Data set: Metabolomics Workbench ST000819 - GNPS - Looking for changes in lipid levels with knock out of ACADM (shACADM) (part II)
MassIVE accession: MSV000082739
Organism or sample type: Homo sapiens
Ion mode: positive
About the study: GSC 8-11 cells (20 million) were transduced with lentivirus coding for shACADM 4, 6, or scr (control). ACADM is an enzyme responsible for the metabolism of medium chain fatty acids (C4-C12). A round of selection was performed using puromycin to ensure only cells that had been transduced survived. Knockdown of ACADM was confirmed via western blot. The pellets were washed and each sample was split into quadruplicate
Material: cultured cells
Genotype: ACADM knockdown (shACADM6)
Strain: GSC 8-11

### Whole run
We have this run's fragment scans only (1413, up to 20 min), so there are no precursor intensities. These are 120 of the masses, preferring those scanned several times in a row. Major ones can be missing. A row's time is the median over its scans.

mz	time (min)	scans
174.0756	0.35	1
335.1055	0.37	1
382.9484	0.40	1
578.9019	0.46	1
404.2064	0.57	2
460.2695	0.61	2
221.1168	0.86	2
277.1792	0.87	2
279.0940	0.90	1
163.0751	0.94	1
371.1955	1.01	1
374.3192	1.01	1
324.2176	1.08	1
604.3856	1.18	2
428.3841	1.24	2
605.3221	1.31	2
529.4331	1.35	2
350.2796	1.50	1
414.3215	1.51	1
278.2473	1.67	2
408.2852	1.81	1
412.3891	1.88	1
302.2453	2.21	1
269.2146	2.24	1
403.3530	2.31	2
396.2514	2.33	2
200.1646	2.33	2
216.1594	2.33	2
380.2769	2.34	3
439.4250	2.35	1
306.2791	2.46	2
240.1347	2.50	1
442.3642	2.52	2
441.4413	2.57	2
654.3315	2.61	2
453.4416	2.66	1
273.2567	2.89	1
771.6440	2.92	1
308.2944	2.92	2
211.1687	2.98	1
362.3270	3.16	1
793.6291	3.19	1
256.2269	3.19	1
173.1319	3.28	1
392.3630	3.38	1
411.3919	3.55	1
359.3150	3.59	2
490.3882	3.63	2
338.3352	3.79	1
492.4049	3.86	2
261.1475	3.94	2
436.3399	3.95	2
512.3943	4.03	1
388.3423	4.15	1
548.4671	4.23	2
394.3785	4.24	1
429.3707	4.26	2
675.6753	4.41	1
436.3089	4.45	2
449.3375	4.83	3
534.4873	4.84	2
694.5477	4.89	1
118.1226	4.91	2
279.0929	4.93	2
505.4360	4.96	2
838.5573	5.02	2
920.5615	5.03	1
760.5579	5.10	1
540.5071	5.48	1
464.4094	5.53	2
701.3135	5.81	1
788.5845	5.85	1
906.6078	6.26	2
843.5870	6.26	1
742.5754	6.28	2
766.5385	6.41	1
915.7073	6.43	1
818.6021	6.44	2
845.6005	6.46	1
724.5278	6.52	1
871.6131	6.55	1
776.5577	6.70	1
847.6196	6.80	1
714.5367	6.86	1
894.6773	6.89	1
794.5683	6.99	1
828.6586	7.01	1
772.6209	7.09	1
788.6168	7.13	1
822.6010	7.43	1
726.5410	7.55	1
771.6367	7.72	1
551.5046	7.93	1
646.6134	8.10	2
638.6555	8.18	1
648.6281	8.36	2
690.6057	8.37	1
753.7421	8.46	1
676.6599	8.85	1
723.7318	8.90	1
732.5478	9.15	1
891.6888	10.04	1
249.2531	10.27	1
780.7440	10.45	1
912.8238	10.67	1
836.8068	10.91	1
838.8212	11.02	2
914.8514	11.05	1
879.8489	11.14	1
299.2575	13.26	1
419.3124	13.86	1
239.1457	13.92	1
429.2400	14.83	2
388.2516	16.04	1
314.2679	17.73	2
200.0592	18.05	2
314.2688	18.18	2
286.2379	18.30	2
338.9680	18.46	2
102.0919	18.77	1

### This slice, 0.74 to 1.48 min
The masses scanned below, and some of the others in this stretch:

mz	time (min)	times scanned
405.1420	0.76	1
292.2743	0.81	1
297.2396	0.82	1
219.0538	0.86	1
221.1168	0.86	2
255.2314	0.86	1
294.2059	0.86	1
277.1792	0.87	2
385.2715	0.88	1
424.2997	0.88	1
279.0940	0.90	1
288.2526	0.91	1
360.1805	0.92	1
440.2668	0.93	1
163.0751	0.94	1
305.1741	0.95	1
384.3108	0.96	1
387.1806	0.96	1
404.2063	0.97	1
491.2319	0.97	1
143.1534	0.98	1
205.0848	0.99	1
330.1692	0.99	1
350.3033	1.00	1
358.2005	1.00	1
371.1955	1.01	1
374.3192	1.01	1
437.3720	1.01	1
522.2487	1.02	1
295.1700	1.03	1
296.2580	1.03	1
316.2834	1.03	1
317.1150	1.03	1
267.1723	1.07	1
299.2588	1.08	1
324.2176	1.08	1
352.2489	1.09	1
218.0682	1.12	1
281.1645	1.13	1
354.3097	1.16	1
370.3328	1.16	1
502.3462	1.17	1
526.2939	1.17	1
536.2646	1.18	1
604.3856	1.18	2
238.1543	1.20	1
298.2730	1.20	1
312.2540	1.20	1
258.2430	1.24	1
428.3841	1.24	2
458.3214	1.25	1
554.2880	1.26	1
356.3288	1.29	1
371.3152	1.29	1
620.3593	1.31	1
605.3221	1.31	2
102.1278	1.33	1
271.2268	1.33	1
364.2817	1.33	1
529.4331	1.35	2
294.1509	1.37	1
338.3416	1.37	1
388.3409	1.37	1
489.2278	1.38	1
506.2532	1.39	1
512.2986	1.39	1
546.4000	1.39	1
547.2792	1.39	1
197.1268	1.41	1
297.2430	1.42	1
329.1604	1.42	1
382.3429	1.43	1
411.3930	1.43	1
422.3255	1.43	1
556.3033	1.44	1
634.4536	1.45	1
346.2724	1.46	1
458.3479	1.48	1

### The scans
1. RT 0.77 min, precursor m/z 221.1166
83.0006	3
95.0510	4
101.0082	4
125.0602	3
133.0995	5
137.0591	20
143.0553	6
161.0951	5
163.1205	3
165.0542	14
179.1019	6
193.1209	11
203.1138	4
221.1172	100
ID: Ion formula C13H17O3+; adduct and structure open. A better scan would help confirm this.

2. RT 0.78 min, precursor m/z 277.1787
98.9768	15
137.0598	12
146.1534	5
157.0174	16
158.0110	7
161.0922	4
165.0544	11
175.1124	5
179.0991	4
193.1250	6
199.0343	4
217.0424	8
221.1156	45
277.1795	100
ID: Ion formula C17H25O3+; adduct and structure open. A better scan would help confirm this.

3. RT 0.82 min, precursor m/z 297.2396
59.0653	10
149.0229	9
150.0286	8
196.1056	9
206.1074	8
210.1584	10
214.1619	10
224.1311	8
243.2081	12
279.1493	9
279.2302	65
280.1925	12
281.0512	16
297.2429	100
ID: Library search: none. Formula: undetermined. Neutral losses: H2O to 279.2302, 3 H2O to 243.2081.

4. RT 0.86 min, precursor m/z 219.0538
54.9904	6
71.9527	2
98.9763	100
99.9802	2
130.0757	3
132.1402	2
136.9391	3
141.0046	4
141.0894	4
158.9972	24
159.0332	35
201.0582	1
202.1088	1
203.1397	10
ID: Likely metal adduct ion.

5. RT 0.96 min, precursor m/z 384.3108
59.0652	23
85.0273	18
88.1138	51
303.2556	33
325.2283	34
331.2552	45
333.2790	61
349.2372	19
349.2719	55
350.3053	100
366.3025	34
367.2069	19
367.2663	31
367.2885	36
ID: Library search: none. Candidate ion formulas, none certain: C22H42NO4+ 0.82. The first would be C22H41NO4 as [M+H]+. Under C22H42NO4+: fragments: 366.3025 C22H40NO3+, 349.2719 C22H37O3+.

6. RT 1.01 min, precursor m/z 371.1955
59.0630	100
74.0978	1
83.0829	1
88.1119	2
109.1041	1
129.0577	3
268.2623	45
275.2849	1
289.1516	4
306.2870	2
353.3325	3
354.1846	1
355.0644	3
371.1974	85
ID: Ion formula C21H27N2O4+; adduct and structure open. Another ion of the same compound would help confirm this.

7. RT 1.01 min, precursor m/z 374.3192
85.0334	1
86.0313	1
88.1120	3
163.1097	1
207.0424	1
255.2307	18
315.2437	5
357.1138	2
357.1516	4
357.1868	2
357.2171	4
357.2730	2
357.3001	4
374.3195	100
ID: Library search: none. Formula: undetermined. Fragments with one fitting formula: 88.1120 C5H14N+.

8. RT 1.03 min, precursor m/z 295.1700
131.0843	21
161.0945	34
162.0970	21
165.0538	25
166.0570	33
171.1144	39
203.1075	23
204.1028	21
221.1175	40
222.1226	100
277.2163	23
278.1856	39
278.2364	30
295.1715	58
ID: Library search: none. Formula: undetermined.

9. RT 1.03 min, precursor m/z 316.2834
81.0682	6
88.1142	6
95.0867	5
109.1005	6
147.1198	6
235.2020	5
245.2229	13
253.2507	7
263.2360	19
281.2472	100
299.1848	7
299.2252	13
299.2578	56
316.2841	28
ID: Best ion formula, uncertain: C18H38NO3+. Another ion of the same compound would help confirm this.

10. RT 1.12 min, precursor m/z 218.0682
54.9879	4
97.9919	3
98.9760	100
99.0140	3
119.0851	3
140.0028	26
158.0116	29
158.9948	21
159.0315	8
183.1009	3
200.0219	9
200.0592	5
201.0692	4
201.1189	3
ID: Probably not a sample metabolite as such: calcium adduct ion, CaC7H16NO4+.

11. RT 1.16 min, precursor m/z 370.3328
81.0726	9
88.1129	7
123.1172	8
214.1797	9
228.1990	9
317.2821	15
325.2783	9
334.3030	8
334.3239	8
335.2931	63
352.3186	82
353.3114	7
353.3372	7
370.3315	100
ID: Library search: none. Formula: undetermined. Fragments with one fitting formula: 123.1172 C9H15+, 88.1129 C5H14N+.

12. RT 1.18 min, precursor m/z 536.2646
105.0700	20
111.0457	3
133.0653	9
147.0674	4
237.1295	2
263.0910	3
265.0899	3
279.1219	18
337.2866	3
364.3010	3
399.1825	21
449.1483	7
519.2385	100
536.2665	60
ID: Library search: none. Candidate ion formulas, none certain: C26H43NNaO7S+ 0.36; C23H42N3O9S+ 0.16. Neutral losses: NH3 to 519.2385. Fragments with one fitting formula: 105.0700 C8H9+.

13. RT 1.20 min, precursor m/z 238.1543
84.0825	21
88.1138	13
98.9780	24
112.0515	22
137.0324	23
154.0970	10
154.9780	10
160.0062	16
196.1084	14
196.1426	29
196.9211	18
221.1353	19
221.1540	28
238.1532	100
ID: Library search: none. Formula: undetermined. Neutral losses: C3H6 to 196.1084. Fragments with one fitting formula: 154.0970 C7H12N3O+.

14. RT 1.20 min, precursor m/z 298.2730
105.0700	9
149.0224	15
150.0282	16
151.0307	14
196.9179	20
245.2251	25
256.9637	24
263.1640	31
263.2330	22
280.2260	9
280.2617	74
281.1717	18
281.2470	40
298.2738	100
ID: Fragments: 281.2470 C18H33O2+, 245.2251 C18H29+, 105.0700 C8H9+. Ion formula C18H36NO2+; adduct and structure open.

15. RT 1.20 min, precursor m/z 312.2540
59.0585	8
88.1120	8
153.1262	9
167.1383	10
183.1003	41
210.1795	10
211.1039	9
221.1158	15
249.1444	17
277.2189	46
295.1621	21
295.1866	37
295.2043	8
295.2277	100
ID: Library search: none. Formula: undetermined. Neutral losses: NH3 to 295.2277. Fragments with one fitting formula: 88.1120 C5H14N+.

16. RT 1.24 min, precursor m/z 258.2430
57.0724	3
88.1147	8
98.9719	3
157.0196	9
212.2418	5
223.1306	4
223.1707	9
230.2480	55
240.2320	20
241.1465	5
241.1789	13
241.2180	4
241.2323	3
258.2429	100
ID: Likely formula C15H31NO2 ([M+H]+, ion C15H32NO2+). A better scan would help confirm this.
Candidates for C15H31NO2 [M+H]+, with the chance of each: 10-hydroxy-N-pentyldecanamide, CCCCCNC(=O)CCCCCCCCCO 0.16; NAE 13:0, CCCCCCCCCCCCC(=O)NCCO 0.06; CC(C)CCNC(=O)CCCCCCCCCO 0.05; none of these 0.73

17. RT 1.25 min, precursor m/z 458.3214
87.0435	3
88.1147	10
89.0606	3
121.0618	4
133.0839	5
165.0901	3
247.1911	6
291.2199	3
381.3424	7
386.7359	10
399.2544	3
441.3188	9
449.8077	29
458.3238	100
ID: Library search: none. Formula: undetermined. Fragments with one fitting formula: 89.0606 C4H9O2+, 87.0435 C4H7O2+.

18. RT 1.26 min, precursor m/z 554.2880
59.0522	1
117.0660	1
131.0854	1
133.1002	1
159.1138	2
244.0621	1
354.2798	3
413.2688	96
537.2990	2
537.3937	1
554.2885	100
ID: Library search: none. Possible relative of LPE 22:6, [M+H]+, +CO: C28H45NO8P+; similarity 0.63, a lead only. Formula: undetermined. Neutral losses: C2H8NO4P to 413.2688.

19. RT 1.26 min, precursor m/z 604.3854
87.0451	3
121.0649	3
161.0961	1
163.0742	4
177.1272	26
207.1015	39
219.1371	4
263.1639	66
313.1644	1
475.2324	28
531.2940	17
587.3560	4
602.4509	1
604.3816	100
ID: Fragments: 475.2324 C26H35O8+, 263.1639 C16H23O3+, 207.1015 C12H15O3+, 177.1272 C12H17O+. Likely Cc1cc(CCC(=O)OCCOCCOCCOC(=O)CCc2cc(C)c(O)c(C(C)(C)C)c2)cc(C(C)(C)C)c1O (C34H50O8, [M+NH4]+).
Candidates for C34H50O8 [M+NH4]+, with the chance of each: Cc1cc(CCC(=O)OCCOCCOCCOC(=O)CCc2cc(C)c(O)c(C(C)(C)C)c2)cc(C(C)(C)C)c1O 0.81; Cc1cc(O)c(C(C)(C)C)cc1CCC(=O)OCCOCCOCCOC(=O)CCc1cc(C(C)(C)C)c(O)cc1C 0.05; none of these 0.14

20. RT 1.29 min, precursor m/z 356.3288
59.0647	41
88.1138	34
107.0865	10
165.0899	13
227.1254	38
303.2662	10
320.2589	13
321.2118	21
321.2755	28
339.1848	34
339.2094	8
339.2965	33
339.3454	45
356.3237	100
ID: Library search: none. Formula: undetermined. Fragments with one fitting formula: 107.0865 C8H11+.

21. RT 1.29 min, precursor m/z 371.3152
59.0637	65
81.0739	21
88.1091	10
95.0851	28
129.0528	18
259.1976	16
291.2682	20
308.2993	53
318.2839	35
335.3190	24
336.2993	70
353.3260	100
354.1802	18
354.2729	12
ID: Best ion formula, uncertain: C22H43O4+. The call may need more than this one scan.

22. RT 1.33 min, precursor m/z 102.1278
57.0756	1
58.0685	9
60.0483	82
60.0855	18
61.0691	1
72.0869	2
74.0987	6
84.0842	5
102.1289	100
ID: Best ion formula, uncertain: C6H16N+.

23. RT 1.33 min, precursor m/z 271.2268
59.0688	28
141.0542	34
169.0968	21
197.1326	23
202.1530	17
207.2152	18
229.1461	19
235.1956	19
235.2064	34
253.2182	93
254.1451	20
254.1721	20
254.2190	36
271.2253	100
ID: Best ion formula, uncertain: C16H31O3+.

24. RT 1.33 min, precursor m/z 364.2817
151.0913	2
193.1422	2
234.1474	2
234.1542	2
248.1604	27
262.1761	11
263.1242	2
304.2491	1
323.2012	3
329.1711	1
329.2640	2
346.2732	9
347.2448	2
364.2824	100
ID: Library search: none. Formula: undetermined.

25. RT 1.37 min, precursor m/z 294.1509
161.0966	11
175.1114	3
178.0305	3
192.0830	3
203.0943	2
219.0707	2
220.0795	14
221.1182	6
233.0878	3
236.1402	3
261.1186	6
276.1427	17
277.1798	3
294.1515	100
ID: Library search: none. Candidate ion formulas, none certain: C16H24NO2S+ 0.16.

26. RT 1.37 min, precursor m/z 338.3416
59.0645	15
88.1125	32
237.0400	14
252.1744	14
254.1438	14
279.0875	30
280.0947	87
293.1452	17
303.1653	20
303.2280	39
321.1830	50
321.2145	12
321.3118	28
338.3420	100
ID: Best ion formula, uncertain: C22H44NO+.

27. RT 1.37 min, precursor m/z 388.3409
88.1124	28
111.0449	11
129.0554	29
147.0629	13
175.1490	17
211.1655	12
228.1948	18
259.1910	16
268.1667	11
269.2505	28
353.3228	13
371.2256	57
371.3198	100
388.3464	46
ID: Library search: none. Formula: undetermined. Fragments with one fitting formula: 129.0554 C6H9O3+, 111.0449 C6H7O2+, 88.1124 C5H14N+.

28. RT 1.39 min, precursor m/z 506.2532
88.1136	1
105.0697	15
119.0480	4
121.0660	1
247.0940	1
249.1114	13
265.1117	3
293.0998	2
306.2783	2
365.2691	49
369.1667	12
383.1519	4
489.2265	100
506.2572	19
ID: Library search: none. Candidate ion formulas, none certain: C22H40N3O8S+ 0.47. Neutral losses: NH3 to 489.2265. Fragments with one fitting formula: 105.0697 C8H9+.

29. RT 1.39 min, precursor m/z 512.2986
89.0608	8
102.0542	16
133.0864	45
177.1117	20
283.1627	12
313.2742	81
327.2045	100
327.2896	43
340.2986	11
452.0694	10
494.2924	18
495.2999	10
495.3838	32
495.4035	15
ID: Likely formula C23H46NO9P ([M+H]+, ion C23H47NO9P+). A better scan would help confirm this.
Candidates for C23H46NO9P [M+H]+, with the chance of each: CCCCCCCCCCCCCCCC(=O)OCC(O)COP(=O)(O)OC(C)C(N)C(=O)O 0.25; CCCCCCCCCCCCCCCC(=O)OCC(O)COP(=O)(O)OCC(N)C(=O)OC (in silico) 0.04; CCCCCCCCCCCCCC(C)C(=O)OCC(O)COP(=O)(O)OC(C)C(N)C(=O)O 0.03; none of these 0.68

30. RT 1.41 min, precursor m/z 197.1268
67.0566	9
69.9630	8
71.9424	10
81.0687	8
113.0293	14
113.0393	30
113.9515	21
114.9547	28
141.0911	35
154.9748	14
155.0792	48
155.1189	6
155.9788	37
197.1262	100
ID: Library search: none. Formula: undetermined. Neutral losses: C3H6 to 155.0792. Fragments with one fitting formula: 155.1189 C8H15N2O+.

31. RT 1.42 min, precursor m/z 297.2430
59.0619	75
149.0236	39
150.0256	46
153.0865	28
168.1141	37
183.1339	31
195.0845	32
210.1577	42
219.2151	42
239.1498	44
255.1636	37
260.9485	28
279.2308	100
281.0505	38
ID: Best ion formula, uncertain: C18H33O3+.

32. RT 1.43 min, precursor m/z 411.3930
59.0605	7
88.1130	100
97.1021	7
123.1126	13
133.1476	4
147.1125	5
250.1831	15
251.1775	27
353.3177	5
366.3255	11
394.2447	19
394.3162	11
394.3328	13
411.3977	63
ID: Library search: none. Candidate ion formulas, none certain: C25H51N2O2+ 0.29. Fragments with one fitting formula: 97.1021 C7H13+, 88.1130 C5H14N+, 59.0605 C2H7N2+.

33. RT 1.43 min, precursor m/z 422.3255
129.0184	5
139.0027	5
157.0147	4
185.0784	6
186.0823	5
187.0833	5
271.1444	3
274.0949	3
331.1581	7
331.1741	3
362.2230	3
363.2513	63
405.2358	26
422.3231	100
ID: A weak lead: CAR 16:0, C23H45NO4, [M+Na]+. Another ion of the same compound would help confirm this.

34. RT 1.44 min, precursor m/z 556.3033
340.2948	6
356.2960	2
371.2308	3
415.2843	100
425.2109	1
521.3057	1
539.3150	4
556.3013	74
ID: Best ion formula, uncertain: C28H47NO8P+.

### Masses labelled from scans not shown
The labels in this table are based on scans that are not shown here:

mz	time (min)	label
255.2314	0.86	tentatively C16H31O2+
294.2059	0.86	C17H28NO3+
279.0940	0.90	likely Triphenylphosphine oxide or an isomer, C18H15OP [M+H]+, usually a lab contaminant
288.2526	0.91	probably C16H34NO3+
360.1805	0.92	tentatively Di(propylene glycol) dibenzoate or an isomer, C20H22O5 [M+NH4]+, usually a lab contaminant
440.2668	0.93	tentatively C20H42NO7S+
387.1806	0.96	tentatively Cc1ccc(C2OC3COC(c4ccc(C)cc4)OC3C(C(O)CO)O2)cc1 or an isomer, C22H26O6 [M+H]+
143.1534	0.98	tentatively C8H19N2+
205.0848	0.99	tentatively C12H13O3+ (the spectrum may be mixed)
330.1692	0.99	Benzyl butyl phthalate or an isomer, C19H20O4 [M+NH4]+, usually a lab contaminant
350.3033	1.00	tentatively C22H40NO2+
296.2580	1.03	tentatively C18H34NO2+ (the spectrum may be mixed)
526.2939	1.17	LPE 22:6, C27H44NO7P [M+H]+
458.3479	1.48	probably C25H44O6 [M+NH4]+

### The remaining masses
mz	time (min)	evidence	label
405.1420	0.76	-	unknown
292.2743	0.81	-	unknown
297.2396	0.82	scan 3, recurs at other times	unknown (perhaps background, or a peak's tail)
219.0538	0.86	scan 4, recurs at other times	probably a metal adduct ion (perhaps background, or a peak's tail)
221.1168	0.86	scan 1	probably C13H17O3+
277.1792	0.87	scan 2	probably C17H25O3+
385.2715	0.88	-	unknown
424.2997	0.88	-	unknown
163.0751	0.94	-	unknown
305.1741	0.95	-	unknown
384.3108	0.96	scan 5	unknown
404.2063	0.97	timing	probably [M+NH4]+ of the molecule that gives 387.1806 (C22H26O6)
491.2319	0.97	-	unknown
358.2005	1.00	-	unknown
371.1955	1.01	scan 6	probably C21H27N2O4+
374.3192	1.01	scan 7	unknown
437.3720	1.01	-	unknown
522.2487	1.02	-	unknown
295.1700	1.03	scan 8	unknown
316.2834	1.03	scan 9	tentatively C18H38NO3+
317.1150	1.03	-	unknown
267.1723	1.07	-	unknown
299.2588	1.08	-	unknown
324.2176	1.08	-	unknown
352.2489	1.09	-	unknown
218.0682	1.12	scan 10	probably a calcium adduct ion
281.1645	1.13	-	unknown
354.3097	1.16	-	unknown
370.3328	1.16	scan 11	unknown
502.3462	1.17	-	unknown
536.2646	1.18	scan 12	unknown
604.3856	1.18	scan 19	likely Cc1cc(CCC(=O)OCCOCCOCCOC(=O)CCc2cc(C)c(O)c(C(C)(C)C)c2)cc(C(C)(C)C)c1O, C34H50O8 [M+NH4]+, usually a lab contaminant
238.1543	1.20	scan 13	unknown
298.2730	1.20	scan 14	probably C18H36NO2+
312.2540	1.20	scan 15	unknown
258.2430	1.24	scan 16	probably C15H31NO2 [M+H]+
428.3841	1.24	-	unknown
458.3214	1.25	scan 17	unknown
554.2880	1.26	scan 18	unknown
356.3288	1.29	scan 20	unknown
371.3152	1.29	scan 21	tentatively C22H43O4+
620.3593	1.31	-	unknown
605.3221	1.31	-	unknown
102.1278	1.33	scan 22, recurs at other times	tentatively C6H16N+ (perhaps background, or a peak's tail)
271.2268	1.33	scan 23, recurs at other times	tentatively C16H31O3+ (perhaps background, or a peak's tail)
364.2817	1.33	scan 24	unknown
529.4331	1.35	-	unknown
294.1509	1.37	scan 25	unknown
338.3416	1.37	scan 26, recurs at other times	tentatively C22H44NO+ (perhaps background, or a peak's tail)
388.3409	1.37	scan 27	unknown
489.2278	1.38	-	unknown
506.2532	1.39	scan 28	unknown
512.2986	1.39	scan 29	probably C23H46NO9P [M+H]+
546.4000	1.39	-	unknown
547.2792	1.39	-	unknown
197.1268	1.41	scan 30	unknown
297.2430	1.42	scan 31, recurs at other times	tentatively C18H33O3+ (perhaps background, or a peak's tail)
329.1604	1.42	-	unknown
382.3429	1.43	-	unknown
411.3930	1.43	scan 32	unknown
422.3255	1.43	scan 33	tentatively CAR 16:0, C23H45NO4 [M+Na]+
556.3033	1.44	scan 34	tentatively C28H47NO8P+
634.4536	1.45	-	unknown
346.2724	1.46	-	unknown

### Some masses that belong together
- At 0.96 min, 2 masses probably come from one molecule, tentatively Cc1ccc(C2OC3COC(c4ccc(C)cc4)OC3C(C(O)CO)O2)cc1 or an isomer (C22H26O6): 387.1806 [M+H]+ and 404.2063 [M+NH4]+.